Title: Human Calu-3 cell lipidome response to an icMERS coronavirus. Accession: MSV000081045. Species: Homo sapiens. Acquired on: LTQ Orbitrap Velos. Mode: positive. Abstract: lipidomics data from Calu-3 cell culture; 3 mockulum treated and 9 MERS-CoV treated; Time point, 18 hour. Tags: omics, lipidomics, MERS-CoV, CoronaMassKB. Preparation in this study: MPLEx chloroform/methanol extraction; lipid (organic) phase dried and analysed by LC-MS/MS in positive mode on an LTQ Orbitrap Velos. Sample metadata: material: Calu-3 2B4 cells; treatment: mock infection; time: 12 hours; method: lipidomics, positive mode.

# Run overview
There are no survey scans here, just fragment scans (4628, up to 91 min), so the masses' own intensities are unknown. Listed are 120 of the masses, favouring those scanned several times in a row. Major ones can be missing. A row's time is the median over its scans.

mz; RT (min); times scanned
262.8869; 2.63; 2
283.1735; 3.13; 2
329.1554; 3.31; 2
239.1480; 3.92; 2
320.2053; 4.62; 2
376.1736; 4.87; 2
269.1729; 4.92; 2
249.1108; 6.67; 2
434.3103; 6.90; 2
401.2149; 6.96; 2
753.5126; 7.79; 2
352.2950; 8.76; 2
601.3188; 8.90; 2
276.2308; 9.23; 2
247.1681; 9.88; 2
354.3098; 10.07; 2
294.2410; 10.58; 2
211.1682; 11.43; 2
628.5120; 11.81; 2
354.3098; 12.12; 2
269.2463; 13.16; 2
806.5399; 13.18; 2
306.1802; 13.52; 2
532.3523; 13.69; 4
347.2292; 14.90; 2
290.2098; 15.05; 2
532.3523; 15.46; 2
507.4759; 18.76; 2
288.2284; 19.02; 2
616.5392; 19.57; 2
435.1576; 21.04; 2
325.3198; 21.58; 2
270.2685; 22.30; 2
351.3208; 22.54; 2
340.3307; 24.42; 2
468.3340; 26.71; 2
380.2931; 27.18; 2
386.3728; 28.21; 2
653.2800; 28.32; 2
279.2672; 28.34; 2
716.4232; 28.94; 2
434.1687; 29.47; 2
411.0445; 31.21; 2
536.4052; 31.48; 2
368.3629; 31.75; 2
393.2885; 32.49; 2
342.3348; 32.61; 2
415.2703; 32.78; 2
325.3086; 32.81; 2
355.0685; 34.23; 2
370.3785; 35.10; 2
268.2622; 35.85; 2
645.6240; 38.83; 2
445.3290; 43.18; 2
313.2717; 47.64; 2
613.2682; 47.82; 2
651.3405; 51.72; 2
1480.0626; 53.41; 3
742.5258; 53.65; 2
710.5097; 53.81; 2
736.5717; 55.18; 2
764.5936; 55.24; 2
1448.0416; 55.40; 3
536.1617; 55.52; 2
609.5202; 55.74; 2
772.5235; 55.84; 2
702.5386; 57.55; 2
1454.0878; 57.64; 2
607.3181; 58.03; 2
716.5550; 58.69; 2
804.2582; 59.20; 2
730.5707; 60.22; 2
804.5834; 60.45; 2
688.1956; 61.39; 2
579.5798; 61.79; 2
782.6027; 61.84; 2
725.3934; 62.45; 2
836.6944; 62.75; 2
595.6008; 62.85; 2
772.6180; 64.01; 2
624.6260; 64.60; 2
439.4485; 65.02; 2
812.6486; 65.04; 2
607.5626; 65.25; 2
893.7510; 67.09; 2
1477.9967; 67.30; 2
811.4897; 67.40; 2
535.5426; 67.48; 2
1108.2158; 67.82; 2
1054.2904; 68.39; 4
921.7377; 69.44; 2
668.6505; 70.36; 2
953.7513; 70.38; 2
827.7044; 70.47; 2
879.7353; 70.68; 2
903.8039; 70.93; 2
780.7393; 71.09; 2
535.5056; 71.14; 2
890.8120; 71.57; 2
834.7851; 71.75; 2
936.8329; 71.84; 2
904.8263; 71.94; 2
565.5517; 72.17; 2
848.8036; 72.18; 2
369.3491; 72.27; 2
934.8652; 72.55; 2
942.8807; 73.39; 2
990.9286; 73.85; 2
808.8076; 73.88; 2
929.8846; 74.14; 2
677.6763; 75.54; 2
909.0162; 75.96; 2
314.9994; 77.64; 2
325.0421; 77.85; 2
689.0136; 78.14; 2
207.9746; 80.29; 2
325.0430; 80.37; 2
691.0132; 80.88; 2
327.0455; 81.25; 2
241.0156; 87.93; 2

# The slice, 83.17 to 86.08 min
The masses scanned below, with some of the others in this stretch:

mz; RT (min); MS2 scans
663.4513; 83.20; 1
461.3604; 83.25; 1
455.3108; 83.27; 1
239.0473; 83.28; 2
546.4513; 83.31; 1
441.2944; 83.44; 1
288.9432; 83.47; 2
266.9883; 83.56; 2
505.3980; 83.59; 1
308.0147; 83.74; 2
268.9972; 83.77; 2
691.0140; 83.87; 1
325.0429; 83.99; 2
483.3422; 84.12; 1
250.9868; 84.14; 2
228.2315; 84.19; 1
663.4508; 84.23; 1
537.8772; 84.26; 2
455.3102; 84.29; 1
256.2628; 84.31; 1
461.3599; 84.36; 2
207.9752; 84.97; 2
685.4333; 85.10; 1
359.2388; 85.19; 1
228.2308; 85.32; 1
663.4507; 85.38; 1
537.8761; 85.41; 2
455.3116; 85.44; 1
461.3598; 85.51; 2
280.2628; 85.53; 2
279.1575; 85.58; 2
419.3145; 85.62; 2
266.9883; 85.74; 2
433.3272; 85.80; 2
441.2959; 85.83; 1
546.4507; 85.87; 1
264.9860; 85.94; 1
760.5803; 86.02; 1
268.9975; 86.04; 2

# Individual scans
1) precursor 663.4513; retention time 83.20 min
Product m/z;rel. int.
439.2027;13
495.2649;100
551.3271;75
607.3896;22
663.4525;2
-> Tentatively Tris(2,4-di-tert-butylphenyl)phosphate, CC(C)(C)c1ccc(OP(=O)(Oc2ccc(C(C)(C)C)cc2C(C)(C)C)Oc2ccc(C(C)(C)C)cc2C(C)(C)C)c(C(C)(C)C)c1 (C42H63O4P, [M+H]+). Likely class: Organic phosphoric acids and derivatives.
Fragment ions:
439.2027: C26H32O4P+
495.2649: C30H40O4P+ (C12H24 lost)
551.3271: C34H48O4P+ (C8H16 lost)
607.3896: C38H56O4P+ (C4H8 lost)
663.4525: C42H64O4P+ precursor
Structure candidates for C42H63O4P [M+H]+, most likely first:
Tris(2,4-di-tert-butylphenyl)phosphate, CC(C)(C)c1ccc(OP(=O)(Oc2ccc(C(C)(C)C)cc2C(C)(C)C)Oc2ccc(C(C)(C)C)cc2C(C)(C)C)c(C(C)(C)C)c1 54%
tris(3,5-ditert-butylphenyl) phosphate, CC(C)(C)c1cc(OP(=O)(Oc2cc(C(C)(C)C)cc(C(C)(C)C)c2)Oc2cc(C(C)(C)C)cc(C(C)(C)C)c2)cc(C(C)(C)C)c1 4%
none of these 42%

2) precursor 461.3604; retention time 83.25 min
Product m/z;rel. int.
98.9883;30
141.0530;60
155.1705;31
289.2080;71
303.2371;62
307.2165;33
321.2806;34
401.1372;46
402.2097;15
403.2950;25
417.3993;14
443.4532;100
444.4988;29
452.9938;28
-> Best ion formula, uncertain: C29H49O4+. A better scan would help confirm this. Much of the strong signal is not assigned to this ion.

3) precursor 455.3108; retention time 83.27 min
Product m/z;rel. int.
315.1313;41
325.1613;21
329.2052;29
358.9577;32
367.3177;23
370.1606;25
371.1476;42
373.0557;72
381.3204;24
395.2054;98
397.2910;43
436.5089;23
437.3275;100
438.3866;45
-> Best ion formula, uncertain: C27H44NaO4+. This ion alone may not settle the call.

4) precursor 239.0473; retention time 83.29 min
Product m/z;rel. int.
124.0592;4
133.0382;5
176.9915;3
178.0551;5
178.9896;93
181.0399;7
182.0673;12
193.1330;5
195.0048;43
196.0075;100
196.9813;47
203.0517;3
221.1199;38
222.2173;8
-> Reads as inorganic or metal-containing ion. A better scan would help confirm this.

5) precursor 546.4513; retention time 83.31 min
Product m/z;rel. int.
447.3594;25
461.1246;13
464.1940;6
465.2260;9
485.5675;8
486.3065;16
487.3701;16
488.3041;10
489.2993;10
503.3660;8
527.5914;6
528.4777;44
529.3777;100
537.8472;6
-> Best ion formula, uncertain: C34H60NO4+. A better scan would help confirm this.

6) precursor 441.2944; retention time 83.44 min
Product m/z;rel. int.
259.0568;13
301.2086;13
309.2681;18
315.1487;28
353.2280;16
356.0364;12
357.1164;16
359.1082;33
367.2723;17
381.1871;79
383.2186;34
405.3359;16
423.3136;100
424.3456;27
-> Best ion formula, uncertain: C26H42NaO4+. A better scan would help confirm this.

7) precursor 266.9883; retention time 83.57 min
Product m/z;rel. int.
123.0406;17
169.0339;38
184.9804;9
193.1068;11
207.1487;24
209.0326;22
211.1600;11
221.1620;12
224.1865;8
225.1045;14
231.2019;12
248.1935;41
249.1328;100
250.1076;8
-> Reads as inorganic or metal-containing ion. A better scan would help confirm this.

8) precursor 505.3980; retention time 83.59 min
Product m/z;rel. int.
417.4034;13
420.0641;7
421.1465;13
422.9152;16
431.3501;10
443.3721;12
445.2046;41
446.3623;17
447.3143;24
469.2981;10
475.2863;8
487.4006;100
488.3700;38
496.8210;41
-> Best ion formula, uncertain: C30H53N2O4+. A better scan would help confirm this.

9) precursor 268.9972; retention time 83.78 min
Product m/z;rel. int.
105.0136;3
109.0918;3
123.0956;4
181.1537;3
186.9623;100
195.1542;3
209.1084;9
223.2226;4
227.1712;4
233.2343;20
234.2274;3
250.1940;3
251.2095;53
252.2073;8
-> Likely salt cluster ion: C6H9O6Na4+. A better scan would help confirm this.

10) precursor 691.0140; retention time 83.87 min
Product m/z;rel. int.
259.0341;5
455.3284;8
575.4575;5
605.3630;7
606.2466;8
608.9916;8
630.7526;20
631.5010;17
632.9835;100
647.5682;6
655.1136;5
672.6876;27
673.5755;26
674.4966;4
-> Reads as inorganic or metal-containing ion. A better scan would help confirm this.

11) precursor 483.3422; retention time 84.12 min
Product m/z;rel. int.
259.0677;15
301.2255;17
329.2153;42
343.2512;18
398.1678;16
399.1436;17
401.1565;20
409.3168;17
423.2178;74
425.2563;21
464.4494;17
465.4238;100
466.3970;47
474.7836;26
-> Best ion formula, uncertain: C29H48NaO4+. This ion alone may not settle the call.

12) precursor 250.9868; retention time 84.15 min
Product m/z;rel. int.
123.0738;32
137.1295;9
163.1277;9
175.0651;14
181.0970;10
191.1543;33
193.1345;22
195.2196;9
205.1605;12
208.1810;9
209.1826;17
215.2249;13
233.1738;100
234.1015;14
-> Reads as inorganic or metal-containing ion. A better scan would help confirm this.

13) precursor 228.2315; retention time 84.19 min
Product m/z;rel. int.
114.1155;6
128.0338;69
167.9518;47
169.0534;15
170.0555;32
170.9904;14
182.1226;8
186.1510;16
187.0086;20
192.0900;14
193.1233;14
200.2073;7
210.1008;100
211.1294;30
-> Best ion formula, uncertain: C14H30NO+. A better scan would help confirm this. Much of the strong signal is not assigned to this ion.

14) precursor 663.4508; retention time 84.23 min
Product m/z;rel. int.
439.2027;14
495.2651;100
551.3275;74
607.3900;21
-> Tentatively Tris(2,4-di-tert-butylphenyl)phosphate, CC(C)(C)c1ccc(OP(=O)(Oc2ccc(C(C)(C)C)cc2C(C)(C)C)Oc2ccc(C(C)(C)C)cc2C(C)(C)C)c(C(C)(C)C)c1 (C42H63O4P, [M+H]+). Likely class: Organic phosphoric acids and derivatives.
Fragment ions:
439.2027: C26H32O4P+
495.2651: C30H40O4P+ (C12H24 lost)
551.3275: C34H48O4P+ (C8H16 lost)
607.3900: C38H56O4P+ (C4H8 lost)
Structure candidates for C42H63O4P [M+H]+, most likely first:
Tris(2,4-di-tert-butylphenyl)phosphate, CC(C)(C)c1ccc(OP(=O)(Oc2ccc(C(C)(C)C)cc2C(C)(C)C)Oc2ccc(C(C)(C)C)cc2C(C)(C)C)c(C(C)(C)C)c1 54%
tris(3,5-ditert-butylphenyl) phosphate, CC(C)(C)c1cc(OP(=O)(Oc2cc(C(C)(C)C)cc(C(C)(C)C)c2)Oc2cc(C(C)(C)C)cc(C(C)(C)C)c2)cc(C(C)(C)C)c1 4%
none of these 42%

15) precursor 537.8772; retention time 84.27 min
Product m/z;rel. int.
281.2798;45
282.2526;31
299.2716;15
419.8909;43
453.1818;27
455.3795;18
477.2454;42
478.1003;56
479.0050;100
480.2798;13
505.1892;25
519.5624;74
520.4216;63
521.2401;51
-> Reads as inorganic or metal-containing ion. A better scan would help confirm this.

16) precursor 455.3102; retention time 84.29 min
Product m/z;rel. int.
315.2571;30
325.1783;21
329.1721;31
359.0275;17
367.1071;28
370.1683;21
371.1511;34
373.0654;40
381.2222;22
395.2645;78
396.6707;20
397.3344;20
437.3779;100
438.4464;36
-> Best ion formula, uncertain: C27H44NaO4+. This ion alone may not settle the call.

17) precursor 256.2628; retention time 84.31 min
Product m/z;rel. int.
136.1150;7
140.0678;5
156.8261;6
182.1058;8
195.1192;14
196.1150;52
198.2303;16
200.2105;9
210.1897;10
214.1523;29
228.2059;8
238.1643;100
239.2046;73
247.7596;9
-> Best ion formula, uncertain: C16H34NO+. A better scan would help confirm this. Much of the strong signal is not assigned to this ion.

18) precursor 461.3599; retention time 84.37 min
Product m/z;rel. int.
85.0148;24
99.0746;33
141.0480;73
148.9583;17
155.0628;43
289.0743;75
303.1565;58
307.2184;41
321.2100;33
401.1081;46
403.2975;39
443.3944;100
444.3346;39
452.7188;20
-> Best ion formula, uncertain: C29H49O4+. A better scan would help confirm this. Much of the strong signal is not assigned to this ion.

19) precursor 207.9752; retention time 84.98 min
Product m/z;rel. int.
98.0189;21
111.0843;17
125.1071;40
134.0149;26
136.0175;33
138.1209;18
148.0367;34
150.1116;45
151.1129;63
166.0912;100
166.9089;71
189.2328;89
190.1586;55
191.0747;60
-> Formula: undetermined. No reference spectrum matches.

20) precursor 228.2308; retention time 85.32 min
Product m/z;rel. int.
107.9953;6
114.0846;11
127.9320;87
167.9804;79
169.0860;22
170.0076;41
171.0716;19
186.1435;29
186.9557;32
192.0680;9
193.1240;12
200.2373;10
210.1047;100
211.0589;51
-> Best ion formula, uncertain: C14H30NO+. A better scan would help confirm this. Much of the strong signal is not assigned to this ion.

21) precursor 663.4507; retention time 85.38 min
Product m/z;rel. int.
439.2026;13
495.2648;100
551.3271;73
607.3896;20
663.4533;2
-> Tentatively Tris(2,4-di-tert-butylphenyl)phosphate, CC(C)(C)c1ccc(OP(=O)(Oc2ccc(C(C)(C)C)cc2C(C)(C)C)Oc2ccc(C(C)(C)C)cc2C(C)(C)C)c(C(C)(C)C)c1 (C42H63O4P, [M+H]+). Likely class: Organic phosphoric acids and derivatives.
Fragment ions:
439.2026: C26H32O4P+
495.2648: C30H40O4P+ (C12H24 lost)
551.3271: C34H48O4P+ (C8H16 lost)
607.3896: C38H56O4P+ (C4H8 lost)
663.4533: C42H64O4P+ precursor
Structure candidates for C42H63O4P [M+H]+, most likely first:
Tris(2,4-di-tert-butylphenyl)phosphate, CC(C)(C)c1ccc(OP(=O)(Oc2ccc(C(C)(C)C)cc2C(C)(C)C)Oc2ccc(C(C)(C)C)cc2C(C)(C)C)c(C(C)(C)C)c1 54%
tris(3,5-ditert-butylphenyl) phosphate, CC(C)(C)c1cc(OP(=O)(Oc2cc(C(C)(C)C)cc(C(C)(C)C)c2)Oc2cc(C(C)(C)C)cc(C(C)(C)C)c2)cc(C(C)(C)C)c1 4%
none of these 42%

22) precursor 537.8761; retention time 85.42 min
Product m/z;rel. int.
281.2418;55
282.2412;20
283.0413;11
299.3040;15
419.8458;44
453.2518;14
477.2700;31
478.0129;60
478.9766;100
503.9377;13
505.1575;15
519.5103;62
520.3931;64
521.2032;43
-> Reads as inorganic or metal-containing ion. A better scan would help confirm this.

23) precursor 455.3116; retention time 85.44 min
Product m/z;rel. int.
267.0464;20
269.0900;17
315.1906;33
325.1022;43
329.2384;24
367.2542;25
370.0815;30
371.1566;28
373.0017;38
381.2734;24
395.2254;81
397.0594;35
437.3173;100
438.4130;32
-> Best ion formula, uncertain: C27H44NaO4+. This ion alone may not settle the call.

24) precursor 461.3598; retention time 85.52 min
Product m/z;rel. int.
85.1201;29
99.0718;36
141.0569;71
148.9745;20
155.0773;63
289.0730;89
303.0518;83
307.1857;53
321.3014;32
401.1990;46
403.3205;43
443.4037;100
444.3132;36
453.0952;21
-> Best ion formula, uncertain: C29H49O4+. A better scan would help confirm this. Much of the strong signal is not assigned to this ion.

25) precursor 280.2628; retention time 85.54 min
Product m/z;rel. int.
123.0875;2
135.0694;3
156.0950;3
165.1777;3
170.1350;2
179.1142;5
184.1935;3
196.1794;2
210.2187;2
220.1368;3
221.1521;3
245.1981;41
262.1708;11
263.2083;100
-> The ion is C18H34NO+. A better scan would help confirm this. Much of the strong signal is not assigned to this ion.

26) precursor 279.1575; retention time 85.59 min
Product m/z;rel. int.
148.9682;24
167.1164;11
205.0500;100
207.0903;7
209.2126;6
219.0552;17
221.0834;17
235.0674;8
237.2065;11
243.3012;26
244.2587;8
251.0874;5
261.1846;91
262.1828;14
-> The ion is C16H23O4+. A better scan would help confirm this. Much of the strong signal is not assigned to this ion.

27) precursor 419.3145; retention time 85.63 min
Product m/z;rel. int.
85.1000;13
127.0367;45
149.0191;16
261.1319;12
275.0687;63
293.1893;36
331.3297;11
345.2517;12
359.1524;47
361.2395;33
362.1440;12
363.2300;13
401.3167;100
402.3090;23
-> Best ion formula, uncertain: C26H43O4+. A better scan would help confirm this. Much of the strong signal is not assigned to this ion.

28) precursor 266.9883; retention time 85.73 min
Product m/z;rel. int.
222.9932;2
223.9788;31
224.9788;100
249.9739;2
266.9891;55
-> Reads as inorganic or metal-containing ion.

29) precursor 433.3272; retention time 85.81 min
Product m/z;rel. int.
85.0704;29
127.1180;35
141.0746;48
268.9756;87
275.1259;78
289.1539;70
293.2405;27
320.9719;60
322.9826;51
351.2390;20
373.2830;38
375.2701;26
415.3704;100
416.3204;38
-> Best ion formula, uncertain: C27H45O4+. A better scan would help confirm this. Much of the strong signal is not assigned to this ion.

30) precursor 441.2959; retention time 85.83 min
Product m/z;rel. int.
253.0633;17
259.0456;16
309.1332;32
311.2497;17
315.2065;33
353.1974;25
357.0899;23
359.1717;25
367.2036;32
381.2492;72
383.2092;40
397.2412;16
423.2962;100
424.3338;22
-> Best ion formula, uncertain: C26H42NaO4+. A better scan would help confirm this.

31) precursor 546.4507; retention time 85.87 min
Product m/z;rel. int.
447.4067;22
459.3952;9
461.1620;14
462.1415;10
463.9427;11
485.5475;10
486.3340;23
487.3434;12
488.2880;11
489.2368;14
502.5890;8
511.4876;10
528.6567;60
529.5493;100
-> Best ion formula, uncertain: C34H60NO4+. A better scan would help confirm this. Much of the strong signal is not assigned to this ion.

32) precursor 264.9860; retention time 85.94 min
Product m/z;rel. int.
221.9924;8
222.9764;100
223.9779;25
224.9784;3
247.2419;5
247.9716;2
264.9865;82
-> Precursor loses C2H2O to 222.9764. Formula candidates: C4H11O9P2+ 0.12. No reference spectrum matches.

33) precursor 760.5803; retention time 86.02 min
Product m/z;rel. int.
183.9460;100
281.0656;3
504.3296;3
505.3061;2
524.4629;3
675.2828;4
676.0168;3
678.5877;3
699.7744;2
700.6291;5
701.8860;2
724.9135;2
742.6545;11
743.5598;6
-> The ion is C42H83NO8P+. A better scan would help confirm this. Much of the strong signal is not assigned to this ion.

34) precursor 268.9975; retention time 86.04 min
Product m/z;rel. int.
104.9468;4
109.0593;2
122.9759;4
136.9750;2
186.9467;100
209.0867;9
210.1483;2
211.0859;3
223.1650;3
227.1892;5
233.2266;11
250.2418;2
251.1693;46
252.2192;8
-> Likely salt cluster ion: C6H9O6Na4+. A better scan would help confirm this.

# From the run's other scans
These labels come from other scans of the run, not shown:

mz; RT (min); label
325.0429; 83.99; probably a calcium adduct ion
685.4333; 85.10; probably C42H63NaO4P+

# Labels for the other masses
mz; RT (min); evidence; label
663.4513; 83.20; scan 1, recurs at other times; tentatively Tris(2,4-di-tert-butylphenyl)phosphate, C42H63O4P [M+H]+, usually a lab contaminant (perhaps background, or a peak's tail)
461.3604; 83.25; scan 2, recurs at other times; tentatively C29H49O4+ (the spectrum may be mixed) (perhaps background, or a peak's tail)
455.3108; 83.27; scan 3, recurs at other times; tentatively C27H44NaO4+ (perhaps background, or a peak's tail)
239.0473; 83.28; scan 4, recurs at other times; probably an inorganic or metal-containing ion (perhaps background, or a peak's tail)
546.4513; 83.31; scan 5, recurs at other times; tentatively C34H60NO4+ (perhaps background, or a peak's tail)
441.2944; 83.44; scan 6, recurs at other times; tentatively C26H42NaO4+ (perhaps background, or a peak's tail)
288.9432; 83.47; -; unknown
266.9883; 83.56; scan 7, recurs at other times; probably an inorganic or metal-containing ion (perhaps background, or a peak's tail)
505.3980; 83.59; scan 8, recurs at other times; tentatively C30H53N2O4+ (perhaps background, or a peak's tail)
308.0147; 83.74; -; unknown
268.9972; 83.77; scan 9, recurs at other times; probably a salt cluster ion (perhaps background, or a peak's tail)
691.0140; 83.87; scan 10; probably an inorganic or metal-containing ion
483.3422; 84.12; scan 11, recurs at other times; tentatively C29H48NaO4+ (perhaps background, or a peak's tail)
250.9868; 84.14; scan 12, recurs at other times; probably an inorganic or metal-containing ion (perhaps background, or a peak's tail)
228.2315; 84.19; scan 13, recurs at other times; tentatively C14H30NO+ (the spectrum may be mixed) (perhaps background, or a peak's tail)
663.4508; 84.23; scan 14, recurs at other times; tentatively Tris(2,4-di-tert-butylphenyl)phosphate, C42H63O4P [M+H]+, usually a lab contaminant (perhaps background, or a peak's tail)
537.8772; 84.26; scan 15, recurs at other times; probably an inorganic or metal-containing ion (perhaps background, or a peak's tail)
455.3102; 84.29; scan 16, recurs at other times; tentatively C27H44NaO4+ (perhaps background, or a peak's tail)
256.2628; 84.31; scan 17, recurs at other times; tentatively C16H34NO+ (the spectrum may be mixed) (perhaps background, or a peak's tail)
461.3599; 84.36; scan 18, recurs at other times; tentatively C29H49O4+ (the spectrum may be mixed) (perhaps background, or a peak's tail)
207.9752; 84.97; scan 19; unknown
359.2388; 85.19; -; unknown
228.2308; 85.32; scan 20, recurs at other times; tentatively C14H30NO+ (the spectrum may be mixed) (perhaps background, or a peak's tail)
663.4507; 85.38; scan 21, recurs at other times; tentatively Tris(2,4-di-tert-butylphenyl)phosphate, C42H63O4P [M+H]+, usually a lab contaminant (perhaps background, or a peak's tail)
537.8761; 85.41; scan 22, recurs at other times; probably an inorganic or metal-containing ion (perhaps background, or a peak's tail)
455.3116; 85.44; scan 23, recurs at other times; tentatively C27H44NaO4+ (perhaps background, or a peak's tail)
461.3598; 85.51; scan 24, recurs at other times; tentatively C29H49O4+ (the spectrum may be mixed) (perhaps background, or a peak's tail)
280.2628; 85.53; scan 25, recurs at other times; probably C18H34NO+ (the spectrum may be mixed) (perhaps background, or a peak's tail)
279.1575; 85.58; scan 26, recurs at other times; probably C16H23O4+ (the spectrum may be mixed) (perhaps background, or a peak's tail)
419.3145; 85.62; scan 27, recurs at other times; tentatively C26H43O4+ (the spectrum may be mixed) (perhaps background, or a peak's tail)
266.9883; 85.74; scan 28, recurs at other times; probably an inorganic or metal-containing ion (perhaps background, or a peak's tail)
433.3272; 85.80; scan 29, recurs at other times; tentatively C27H45O4+ (the spectrum may be mixed) (perhaps background, or a peak's tail)
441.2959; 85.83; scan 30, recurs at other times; tentatively C26H42NaO4+ (perhaps background, or a peak's tail)
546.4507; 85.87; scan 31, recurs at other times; tentatively C34H60NO4+ (the spectrum may be mixed) (perhaps background, or a peak's tail)
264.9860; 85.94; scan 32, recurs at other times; unknown (perhaps background, or a peak's tail)
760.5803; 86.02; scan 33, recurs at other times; probably C42H83NO8P+ (the spectrum may be mixed) (perhaps background, or a peak's tail)
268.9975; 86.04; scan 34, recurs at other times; probably a salt cluster ion (perhaps background, or a peak's tail)